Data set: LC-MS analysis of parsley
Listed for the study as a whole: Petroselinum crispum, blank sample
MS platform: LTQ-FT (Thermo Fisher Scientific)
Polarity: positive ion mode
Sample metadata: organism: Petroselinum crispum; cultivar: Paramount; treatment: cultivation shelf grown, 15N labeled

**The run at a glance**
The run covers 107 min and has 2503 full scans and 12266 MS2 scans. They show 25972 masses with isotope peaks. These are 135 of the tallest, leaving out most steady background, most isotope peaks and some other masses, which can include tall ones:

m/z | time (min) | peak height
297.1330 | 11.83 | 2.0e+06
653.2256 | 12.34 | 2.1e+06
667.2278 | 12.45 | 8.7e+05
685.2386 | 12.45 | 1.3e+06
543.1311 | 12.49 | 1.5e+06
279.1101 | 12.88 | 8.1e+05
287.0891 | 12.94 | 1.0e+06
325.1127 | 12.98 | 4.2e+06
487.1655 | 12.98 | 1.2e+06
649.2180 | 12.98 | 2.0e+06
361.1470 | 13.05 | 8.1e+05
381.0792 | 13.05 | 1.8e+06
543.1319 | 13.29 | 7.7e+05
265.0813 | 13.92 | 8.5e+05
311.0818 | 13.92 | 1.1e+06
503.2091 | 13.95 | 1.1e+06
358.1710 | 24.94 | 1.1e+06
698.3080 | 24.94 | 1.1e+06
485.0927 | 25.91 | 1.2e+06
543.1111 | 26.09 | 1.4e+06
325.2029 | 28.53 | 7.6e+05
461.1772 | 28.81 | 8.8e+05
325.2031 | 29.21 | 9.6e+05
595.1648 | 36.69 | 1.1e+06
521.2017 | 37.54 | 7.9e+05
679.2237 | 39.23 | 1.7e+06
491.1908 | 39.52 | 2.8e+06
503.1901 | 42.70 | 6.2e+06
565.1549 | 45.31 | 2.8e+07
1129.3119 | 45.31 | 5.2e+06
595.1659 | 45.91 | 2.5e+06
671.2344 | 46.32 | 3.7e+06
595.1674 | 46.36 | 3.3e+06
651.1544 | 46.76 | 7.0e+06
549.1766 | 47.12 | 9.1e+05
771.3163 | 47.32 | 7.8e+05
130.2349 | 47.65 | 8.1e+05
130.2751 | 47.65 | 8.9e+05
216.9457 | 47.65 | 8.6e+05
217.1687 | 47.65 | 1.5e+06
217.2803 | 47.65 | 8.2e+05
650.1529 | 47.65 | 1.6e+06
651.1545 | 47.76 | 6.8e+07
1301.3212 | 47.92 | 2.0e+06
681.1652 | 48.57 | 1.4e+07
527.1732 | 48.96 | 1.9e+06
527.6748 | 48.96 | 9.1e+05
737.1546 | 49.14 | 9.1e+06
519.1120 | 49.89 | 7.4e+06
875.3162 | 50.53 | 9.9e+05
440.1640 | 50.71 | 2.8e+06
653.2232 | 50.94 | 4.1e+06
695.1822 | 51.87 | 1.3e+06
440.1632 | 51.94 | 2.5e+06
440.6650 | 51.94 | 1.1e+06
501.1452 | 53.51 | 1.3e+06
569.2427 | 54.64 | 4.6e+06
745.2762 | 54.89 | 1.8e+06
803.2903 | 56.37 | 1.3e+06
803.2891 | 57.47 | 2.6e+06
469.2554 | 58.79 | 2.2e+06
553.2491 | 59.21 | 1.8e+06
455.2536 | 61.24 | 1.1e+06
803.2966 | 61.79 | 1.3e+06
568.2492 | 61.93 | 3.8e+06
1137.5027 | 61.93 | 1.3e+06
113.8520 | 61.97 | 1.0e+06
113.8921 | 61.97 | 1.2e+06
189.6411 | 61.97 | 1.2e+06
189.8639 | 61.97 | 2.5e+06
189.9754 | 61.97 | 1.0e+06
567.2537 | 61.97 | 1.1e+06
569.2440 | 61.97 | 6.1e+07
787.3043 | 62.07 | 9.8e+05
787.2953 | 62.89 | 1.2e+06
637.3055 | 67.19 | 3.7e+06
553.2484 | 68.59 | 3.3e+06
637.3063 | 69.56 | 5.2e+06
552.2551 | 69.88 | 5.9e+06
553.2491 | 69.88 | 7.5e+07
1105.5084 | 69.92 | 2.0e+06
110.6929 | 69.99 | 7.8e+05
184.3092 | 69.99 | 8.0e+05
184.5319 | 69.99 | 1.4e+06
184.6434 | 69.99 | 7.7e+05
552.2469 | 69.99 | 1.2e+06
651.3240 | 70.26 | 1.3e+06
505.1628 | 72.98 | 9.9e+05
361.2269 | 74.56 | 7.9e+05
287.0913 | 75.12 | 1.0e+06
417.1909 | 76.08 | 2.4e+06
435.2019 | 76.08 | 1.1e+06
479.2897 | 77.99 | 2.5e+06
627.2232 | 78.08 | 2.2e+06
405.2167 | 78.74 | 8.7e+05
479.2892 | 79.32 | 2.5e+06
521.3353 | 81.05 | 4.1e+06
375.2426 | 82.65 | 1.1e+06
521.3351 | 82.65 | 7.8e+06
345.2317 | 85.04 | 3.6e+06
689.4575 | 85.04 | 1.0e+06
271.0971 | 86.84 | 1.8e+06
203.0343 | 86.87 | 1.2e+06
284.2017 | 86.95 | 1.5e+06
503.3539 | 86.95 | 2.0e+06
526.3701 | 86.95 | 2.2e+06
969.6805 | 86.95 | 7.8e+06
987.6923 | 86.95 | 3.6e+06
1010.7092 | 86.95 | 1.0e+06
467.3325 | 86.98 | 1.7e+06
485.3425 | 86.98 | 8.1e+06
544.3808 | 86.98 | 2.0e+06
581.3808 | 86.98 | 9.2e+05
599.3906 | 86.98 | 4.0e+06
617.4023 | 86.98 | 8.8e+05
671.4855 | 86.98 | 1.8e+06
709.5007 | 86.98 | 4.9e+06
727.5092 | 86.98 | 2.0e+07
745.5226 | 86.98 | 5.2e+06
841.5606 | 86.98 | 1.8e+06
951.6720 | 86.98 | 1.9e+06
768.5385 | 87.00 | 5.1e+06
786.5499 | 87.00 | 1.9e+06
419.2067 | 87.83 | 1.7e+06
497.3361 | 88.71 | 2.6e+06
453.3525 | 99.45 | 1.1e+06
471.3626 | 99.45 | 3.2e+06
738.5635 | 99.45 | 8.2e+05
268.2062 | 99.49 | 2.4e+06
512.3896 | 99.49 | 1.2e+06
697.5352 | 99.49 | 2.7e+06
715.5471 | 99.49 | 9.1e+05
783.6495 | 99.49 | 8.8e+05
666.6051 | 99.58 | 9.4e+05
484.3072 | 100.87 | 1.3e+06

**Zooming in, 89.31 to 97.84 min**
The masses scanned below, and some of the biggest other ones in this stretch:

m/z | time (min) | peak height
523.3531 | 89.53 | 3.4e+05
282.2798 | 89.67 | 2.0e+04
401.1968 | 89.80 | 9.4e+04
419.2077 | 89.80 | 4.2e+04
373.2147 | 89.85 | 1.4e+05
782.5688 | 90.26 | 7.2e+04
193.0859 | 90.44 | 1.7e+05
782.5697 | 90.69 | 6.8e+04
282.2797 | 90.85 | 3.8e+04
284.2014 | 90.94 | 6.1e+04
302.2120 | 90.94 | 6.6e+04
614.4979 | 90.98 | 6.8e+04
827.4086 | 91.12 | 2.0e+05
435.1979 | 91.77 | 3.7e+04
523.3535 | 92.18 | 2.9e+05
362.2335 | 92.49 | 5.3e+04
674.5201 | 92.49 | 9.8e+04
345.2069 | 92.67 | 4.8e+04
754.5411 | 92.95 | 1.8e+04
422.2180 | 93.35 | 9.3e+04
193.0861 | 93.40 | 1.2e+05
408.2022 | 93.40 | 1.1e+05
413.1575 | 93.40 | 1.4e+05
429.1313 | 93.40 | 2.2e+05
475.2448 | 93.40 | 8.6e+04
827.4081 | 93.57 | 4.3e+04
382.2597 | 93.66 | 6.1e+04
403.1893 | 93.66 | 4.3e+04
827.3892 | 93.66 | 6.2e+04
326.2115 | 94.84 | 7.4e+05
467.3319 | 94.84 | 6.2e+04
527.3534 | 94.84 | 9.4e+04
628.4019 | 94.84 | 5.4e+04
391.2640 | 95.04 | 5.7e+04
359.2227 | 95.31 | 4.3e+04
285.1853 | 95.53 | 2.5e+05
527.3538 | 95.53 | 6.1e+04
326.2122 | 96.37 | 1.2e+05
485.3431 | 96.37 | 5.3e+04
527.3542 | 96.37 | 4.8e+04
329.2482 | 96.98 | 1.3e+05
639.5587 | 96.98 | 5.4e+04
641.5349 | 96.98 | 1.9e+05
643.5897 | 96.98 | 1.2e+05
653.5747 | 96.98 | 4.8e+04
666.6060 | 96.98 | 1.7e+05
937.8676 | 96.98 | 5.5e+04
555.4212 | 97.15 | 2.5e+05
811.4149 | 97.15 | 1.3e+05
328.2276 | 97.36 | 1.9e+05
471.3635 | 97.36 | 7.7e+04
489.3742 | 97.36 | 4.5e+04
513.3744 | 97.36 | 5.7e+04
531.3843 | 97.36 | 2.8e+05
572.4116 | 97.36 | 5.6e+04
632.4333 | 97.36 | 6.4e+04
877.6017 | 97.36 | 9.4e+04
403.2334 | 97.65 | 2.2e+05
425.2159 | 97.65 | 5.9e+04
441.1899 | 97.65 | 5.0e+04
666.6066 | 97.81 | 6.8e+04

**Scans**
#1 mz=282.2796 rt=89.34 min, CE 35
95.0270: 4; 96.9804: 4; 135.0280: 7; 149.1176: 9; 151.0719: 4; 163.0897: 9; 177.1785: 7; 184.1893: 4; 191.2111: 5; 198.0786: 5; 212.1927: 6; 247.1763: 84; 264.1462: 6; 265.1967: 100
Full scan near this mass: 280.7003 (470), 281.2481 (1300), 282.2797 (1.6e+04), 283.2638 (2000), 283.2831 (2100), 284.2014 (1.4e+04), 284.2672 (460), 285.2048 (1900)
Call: Ion formula probably C18H36NO+. A better scan would help confirm this. Much of the strong signal is not assigned to this ion.

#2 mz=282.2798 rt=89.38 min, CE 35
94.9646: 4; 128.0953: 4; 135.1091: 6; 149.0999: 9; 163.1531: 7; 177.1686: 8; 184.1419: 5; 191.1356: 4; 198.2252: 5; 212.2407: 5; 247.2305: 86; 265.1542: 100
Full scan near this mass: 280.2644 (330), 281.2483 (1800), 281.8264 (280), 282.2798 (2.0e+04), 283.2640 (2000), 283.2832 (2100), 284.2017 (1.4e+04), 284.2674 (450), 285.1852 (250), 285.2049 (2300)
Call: Ion formula probably C18H36NO+. A better scan would help confirm this. Much of the strong signal is not assigned to this ion.

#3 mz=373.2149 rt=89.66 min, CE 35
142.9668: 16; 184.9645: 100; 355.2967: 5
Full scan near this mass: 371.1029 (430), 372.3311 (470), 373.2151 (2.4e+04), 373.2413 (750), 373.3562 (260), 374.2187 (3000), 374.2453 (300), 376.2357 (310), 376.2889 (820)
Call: Candidate ion formulas, none certain: C18H33N2O4S+, score 0.45. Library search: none.

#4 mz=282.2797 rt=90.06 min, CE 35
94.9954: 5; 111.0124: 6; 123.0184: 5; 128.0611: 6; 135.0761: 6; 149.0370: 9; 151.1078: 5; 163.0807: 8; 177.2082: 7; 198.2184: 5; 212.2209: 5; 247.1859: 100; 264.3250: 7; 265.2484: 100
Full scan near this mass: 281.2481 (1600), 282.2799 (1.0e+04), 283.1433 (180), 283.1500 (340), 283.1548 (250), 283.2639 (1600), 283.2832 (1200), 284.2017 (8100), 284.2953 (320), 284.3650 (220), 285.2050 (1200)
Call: No formula scored well. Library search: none.

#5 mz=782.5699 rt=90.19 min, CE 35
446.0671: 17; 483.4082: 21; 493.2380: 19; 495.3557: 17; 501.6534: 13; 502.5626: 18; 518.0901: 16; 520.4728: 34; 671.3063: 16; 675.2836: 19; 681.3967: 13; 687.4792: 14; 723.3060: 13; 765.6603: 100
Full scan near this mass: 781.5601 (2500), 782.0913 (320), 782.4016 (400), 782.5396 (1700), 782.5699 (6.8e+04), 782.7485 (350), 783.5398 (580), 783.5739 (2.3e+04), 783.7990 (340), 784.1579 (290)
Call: Ion formula probably C44H81NO8P+. Much of the strong signal is not assigned to this ion.

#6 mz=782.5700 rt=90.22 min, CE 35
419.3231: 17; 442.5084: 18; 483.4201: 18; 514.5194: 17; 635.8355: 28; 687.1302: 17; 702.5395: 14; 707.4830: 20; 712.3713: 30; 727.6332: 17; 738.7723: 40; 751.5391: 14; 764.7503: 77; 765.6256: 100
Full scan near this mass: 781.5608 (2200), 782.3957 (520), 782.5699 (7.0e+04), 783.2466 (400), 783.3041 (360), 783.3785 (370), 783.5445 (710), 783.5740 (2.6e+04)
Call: Ion formula probably C44H81NO8P+. A better scan would help confirm this. Much of the strong signal is not assigned to this ion.

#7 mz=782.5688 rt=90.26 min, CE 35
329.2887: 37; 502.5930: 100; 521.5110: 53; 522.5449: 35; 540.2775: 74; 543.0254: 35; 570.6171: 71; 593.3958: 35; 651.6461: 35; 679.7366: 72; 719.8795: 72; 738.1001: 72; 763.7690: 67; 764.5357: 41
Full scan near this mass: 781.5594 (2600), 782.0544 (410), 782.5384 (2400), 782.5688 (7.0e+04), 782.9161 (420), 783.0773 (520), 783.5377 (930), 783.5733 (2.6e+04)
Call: Ion formula probably C44H81NO8P+. Much of the strong signal is not assigned to this ion.

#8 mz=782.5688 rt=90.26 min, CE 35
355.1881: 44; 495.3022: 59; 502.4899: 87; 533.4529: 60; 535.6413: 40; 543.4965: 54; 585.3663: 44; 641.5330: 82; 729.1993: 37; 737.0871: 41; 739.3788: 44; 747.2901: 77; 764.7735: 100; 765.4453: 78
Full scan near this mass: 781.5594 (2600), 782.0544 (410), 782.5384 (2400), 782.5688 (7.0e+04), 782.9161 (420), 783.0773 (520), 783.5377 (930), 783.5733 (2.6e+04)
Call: Ion formula probably C44H81NO8P+. Much of the strong signal is not assigned to this ion.

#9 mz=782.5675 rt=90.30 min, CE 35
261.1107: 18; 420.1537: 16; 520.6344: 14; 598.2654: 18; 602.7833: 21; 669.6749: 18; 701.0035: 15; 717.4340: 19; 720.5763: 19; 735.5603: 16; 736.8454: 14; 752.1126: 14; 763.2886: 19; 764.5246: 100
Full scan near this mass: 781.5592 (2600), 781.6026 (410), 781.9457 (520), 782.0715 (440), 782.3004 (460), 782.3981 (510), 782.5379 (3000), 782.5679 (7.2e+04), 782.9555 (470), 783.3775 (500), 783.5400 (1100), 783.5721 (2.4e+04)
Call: Ion formula probably C44H81NO8P+. A better scan would help confirm this. Much of the strong signal is not assigned to this ion.

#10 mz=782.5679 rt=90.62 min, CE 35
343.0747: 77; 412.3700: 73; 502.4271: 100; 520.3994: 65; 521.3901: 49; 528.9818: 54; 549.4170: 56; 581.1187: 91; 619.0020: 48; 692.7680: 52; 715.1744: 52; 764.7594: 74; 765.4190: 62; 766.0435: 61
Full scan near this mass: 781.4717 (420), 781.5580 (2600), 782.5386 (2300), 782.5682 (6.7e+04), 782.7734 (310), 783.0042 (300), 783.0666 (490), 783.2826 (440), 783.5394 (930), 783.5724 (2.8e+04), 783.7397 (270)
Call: Ion formula probably C44H81NO8P+. A better scan would help confirm this. Much of the strong signal is not assigned to this ion.

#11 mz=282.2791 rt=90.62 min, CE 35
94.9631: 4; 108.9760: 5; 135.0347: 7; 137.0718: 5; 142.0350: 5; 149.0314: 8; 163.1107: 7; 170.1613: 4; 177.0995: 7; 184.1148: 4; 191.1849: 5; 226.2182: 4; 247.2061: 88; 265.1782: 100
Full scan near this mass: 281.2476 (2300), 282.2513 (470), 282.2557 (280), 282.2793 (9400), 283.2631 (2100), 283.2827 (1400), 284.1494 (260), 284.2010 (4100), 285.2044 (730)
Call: Ion formula probably C18H36NO+. Much of the strong signal is not assigned to this ion.

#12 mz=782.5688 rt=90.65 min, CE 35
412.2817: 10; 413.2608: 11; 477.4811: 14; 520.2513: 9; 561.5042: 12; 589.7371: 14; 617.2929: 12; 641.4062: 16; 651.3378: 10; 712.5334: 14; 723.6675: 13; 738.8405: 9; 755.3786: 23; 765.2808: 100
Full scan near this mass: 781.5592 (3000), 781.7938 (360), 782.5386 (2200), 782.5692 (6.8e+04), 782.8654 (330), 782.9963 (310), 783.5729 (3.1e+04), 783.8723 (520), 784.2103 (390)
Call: Ion formula probably C44H81NO8P+. Much of the strong signal is not assigned to this ion.

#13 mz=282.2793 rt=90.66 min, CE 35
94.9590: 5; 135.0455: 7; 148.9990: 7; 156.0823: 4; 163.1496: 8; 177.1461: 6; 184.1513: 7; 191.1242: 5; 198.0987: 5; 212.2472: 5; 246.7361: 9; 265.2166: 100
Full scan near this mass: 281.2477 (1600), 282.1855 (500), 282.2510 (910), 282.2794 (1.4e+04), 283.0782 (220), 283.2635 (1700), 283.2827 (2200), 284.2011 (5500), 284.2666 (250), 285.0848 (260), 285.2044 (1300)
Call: Ion formula probably C18H36NO+. A better scan would help confirm this. Much of the strong signal is not assigned to this ion.

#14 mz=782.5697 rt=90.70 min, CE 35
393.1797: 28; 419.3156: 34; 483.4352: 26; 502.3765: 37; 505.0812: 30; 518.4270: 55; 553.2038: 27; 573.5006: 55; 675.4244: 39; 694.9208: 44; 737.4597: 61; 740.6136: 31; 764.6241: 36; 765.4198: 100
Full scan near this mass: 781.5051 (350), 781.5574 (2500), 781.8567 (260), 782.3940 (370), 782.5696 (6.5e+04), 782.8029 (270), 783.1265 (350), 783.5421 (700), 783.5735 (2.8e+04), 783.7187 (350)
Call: Ion formula probably C44H81NO8P+. Much of the strong signal is not assigned to this ion.

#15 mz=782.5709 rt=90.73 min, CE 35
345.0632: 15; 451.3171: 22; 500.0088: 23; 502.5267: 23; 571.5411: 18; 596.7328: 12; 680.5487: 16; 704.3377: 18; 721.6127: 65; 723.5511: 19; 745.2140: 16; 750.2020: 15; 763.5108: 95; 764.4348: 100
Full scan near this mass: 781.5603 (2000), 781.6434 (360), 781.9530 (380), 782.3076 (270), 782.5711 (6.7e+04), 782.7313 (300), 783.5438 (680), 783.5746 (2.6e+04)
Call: Ion formula probably C44H81NO8P+. A better scan would help confirm this. Much of the strong signal is not assigned to this ion.

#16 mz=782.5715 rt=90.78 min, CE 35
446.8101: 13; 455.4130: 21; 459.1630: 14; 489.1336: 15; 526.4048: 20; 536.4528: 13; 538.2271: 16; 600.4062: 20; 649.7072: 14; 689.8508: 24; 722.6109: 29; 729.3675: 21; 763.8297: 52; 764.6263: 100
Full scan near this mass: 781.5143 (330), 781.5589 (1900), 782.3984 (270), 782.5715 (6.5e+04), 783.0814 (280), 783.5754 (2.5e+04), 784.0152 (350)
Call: Ion formula probably C44H81NO8P+. A better scan would help confirm this. Much of the strong signal is not assigned to this ion.

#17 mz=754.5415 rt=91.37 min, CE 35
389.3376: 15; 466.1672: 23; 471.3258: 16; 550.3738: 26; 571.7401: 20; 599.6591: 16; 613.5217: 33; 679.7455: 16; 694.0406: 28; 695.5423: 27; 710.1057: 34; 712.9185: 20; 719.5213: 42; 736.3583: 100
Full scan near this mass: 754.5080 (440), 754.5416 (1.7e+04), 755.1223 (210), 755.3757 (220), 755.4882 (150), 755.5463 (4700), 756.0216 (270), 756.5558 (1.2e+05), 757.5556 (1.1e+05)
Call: phosphatidylethanolamine; PE 37:4; C42H76NO8P; [M+H]+.
Peak assignments:
m/z 613.5217 C40H69O4+

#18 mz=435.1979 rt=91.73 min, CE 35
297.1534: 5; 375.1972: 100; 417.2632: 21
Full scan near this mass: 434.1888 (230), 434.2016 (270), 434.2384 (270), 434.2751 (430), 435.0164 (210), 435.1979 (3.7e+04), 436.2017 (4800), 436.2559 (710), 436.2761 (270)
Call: Candidate ion formulas, none certain: C18H31N2O10+, score 0.08. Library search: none.

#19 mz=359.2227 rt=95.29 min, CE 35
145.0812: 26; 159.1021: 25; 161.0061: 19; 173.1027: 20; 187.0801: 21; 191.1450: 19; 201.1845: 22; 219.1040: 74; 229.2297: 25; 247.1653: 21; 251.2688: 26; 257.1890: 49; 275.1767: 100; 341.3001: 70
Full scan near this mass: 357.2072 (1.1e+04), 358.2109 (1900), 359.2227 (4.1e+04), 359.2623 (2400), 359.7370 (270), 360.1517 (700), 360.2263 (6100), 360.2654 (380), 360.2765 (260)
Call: No formula scored well. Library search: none.

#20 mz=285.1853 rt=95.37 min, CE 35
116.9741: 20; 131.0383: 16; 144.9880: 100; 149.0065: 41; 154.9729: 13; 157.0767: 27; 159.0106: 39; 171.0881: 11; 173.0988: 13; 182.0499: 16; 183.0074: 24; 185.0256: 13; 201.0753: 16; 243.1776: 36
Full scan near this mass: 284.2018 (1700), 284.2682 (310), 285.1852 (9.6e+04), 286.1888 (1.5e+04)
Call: No formula scored well. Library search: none.

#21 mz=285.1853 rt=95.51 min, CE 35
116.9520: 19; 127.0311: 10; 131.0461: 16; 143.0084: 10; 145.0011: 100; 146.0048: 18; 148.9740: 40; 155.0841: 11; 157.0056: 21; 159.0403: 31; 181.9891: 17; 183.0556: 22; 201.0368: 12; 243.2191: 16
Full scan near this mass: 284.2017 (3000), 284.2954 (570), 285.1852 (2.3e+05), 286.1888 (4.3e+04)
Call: Ion formula probably C19H25O2+. A better scan would help confirm this. Much of the strong signal is not assigned to this ion.

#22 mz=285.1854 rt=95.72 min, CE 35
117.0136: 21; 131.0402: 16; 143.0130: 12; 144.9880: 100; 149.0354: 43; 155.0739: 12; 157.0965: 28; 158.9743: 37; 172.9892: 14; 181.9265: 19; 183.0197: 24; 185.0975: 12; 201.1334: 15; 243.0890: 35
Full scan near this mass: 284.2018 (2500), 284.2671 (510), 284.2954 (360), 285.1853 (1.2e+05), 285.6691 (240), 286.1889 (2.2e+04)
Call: Ion formula probably C19H25O2+. A better scan would help confirm this. Much of the strong signal is not assigned to this ion.

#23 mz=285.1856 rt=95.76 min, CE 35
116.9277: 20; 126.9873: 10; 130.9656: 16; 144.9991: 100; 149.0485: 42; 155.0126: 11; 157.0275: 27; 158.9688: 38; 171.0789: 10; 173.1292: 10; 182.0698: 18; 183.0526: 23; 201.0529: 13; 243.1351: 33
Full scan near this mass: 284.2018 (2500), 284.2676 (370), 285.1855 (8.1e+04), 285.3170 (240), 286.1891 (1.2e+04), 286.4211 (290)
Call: Ion formula probably C19H25O2+. A better scan would help confirm this. Much of the strong signal is not assigned to this ion.

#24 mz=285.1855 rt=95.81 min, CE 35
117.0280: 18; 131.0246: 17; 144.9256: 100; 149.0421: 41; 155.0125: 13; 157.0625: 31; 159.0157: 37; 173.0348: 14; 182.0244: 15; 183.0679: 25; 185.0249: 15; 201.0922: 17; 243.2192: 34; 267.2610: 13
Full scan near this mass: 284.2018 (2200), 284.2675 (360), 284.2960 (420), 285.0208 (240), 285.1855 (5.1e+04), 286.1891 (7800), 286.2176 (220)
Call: Ion formula probably C19H25O2+. A better scan would help confirm this. Much of the strong signal is not assigned to this ion.

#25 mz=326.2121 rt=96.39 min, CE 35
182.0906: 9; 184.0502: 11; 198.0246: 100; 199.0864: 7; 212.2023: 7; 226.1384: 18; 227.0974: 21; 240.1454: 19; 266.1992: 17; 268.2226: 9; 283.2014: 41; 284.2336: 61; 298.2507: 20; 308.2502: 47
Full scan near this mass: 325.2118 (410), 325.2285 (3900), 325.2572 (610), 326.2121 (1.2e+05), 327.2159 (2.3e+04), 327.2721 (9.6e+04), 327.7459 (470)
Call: Ion formula probably C21H28NO2+. A better scan would help confirm this. Much of the strong signal is not assigned to this ion.

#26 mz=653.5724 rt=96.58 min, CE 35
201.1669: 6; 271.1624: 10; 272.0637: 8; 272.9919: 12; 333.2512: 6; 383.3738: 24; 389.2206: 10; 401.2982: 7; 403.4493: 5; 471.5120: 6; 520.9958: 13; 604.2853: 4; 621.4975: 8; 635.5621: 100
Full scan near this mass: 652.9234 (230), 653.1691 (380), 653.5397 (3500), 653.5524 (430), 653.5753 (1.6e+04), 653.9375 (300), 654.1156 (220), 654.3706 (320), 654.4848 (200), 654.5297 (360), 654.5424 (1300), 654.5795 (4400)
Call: Mass differences fit H2O to 635.5621. Candidate ion formulas, none certain: C41H73N4O2+, score 0.09. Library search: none.

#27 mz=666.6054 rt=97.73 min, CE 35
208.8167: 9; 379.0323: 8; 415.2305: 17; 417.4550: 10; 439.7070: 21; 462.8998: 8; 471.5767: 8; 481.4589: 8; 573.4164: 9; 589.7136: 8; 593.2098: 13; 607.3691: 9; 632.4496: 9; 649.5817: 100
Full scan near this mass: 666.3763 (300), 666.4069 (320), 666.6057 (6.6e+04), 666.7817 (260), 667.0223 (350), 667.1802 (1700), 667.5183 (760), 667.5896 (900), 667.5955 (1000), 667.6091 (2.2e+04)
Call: Ion formula probably C41H80NO5+. A better scan would help confirm this.

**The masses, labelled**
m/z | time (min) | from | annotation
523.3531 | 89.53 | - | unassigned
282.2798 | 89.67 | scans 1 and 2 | tentatively C18H36NO+ (the spectrum may be mixed)
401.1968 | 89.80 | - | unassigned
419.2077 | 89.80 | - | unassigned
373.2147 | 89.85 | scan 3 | unassigned
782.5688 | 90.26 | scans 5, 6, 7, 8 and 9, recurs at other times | tentatively C44H81NO8P+ (the spectrum may be mixed) (perhaps background, or a peak's tail)
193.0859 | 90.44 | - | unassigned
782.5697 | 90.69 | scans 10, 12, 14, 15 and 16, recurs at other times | tentatively C44H81NO8P+ (the spectrum may be mixed) (perhaps background, or a peak's tail)
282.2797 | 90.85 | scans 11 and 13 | tentatively C18H36NO+ (the spectrum may be mixed)
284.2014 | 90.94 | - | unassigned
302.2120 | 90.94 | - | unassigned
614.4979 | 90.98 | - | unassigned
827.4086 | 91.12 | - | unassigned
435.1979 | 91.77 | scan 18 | unassigned
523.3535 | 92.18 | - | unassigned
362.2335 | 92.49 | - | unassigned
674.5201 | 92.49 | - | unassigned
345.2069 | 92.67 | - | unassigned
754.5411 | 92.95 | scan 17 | PE 37:4, C42H76NO8P [M+H]+
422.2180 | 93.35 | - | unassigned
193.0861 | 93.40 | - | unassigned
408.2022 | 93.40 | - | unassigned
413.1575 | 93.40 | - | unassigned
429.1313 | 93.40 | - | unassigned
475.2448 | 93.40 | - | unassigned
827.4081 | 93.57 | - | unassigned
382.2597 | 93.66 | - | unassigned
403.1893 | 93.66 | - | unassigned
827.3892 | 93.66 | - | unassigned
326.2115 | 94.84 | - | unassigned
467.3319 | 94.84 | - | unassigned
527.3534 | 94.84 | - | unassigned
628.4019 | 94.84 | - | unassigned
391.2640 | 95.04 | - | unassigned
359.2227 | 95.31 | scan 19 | unassigned
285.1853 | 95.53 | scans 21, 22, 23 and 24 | tentatively C19H25O2+ (the spectrum may be mixed)
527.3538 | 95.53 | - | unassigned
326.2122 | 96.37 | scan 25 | tentatively C21H28NO2+ (the spectrum may be mixed)
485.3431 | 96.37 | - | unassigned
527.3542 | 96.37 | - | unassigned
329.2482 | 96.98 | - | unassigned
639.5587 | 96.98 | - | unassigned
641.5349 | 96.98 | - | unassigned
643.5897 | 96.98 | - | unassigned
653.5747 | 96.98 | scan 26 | unassigned
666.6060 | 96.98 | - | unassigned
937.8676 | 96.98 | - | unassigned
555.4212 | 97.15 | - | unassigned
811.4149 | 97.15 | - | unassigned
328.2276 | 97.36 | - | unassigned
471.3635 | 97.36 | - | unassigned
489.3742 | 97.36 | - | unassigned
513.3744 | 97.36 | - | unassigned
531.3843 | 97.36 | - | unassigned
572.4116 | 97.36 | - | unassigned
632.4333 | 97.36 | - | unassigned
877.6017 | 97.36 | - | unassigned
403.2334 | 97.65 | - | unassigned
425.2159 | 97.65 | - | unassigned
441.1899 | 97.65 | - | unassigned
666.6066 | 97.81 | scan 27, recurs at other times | tentatively C41H80NO5+ (perhaps background, or a peak's tail)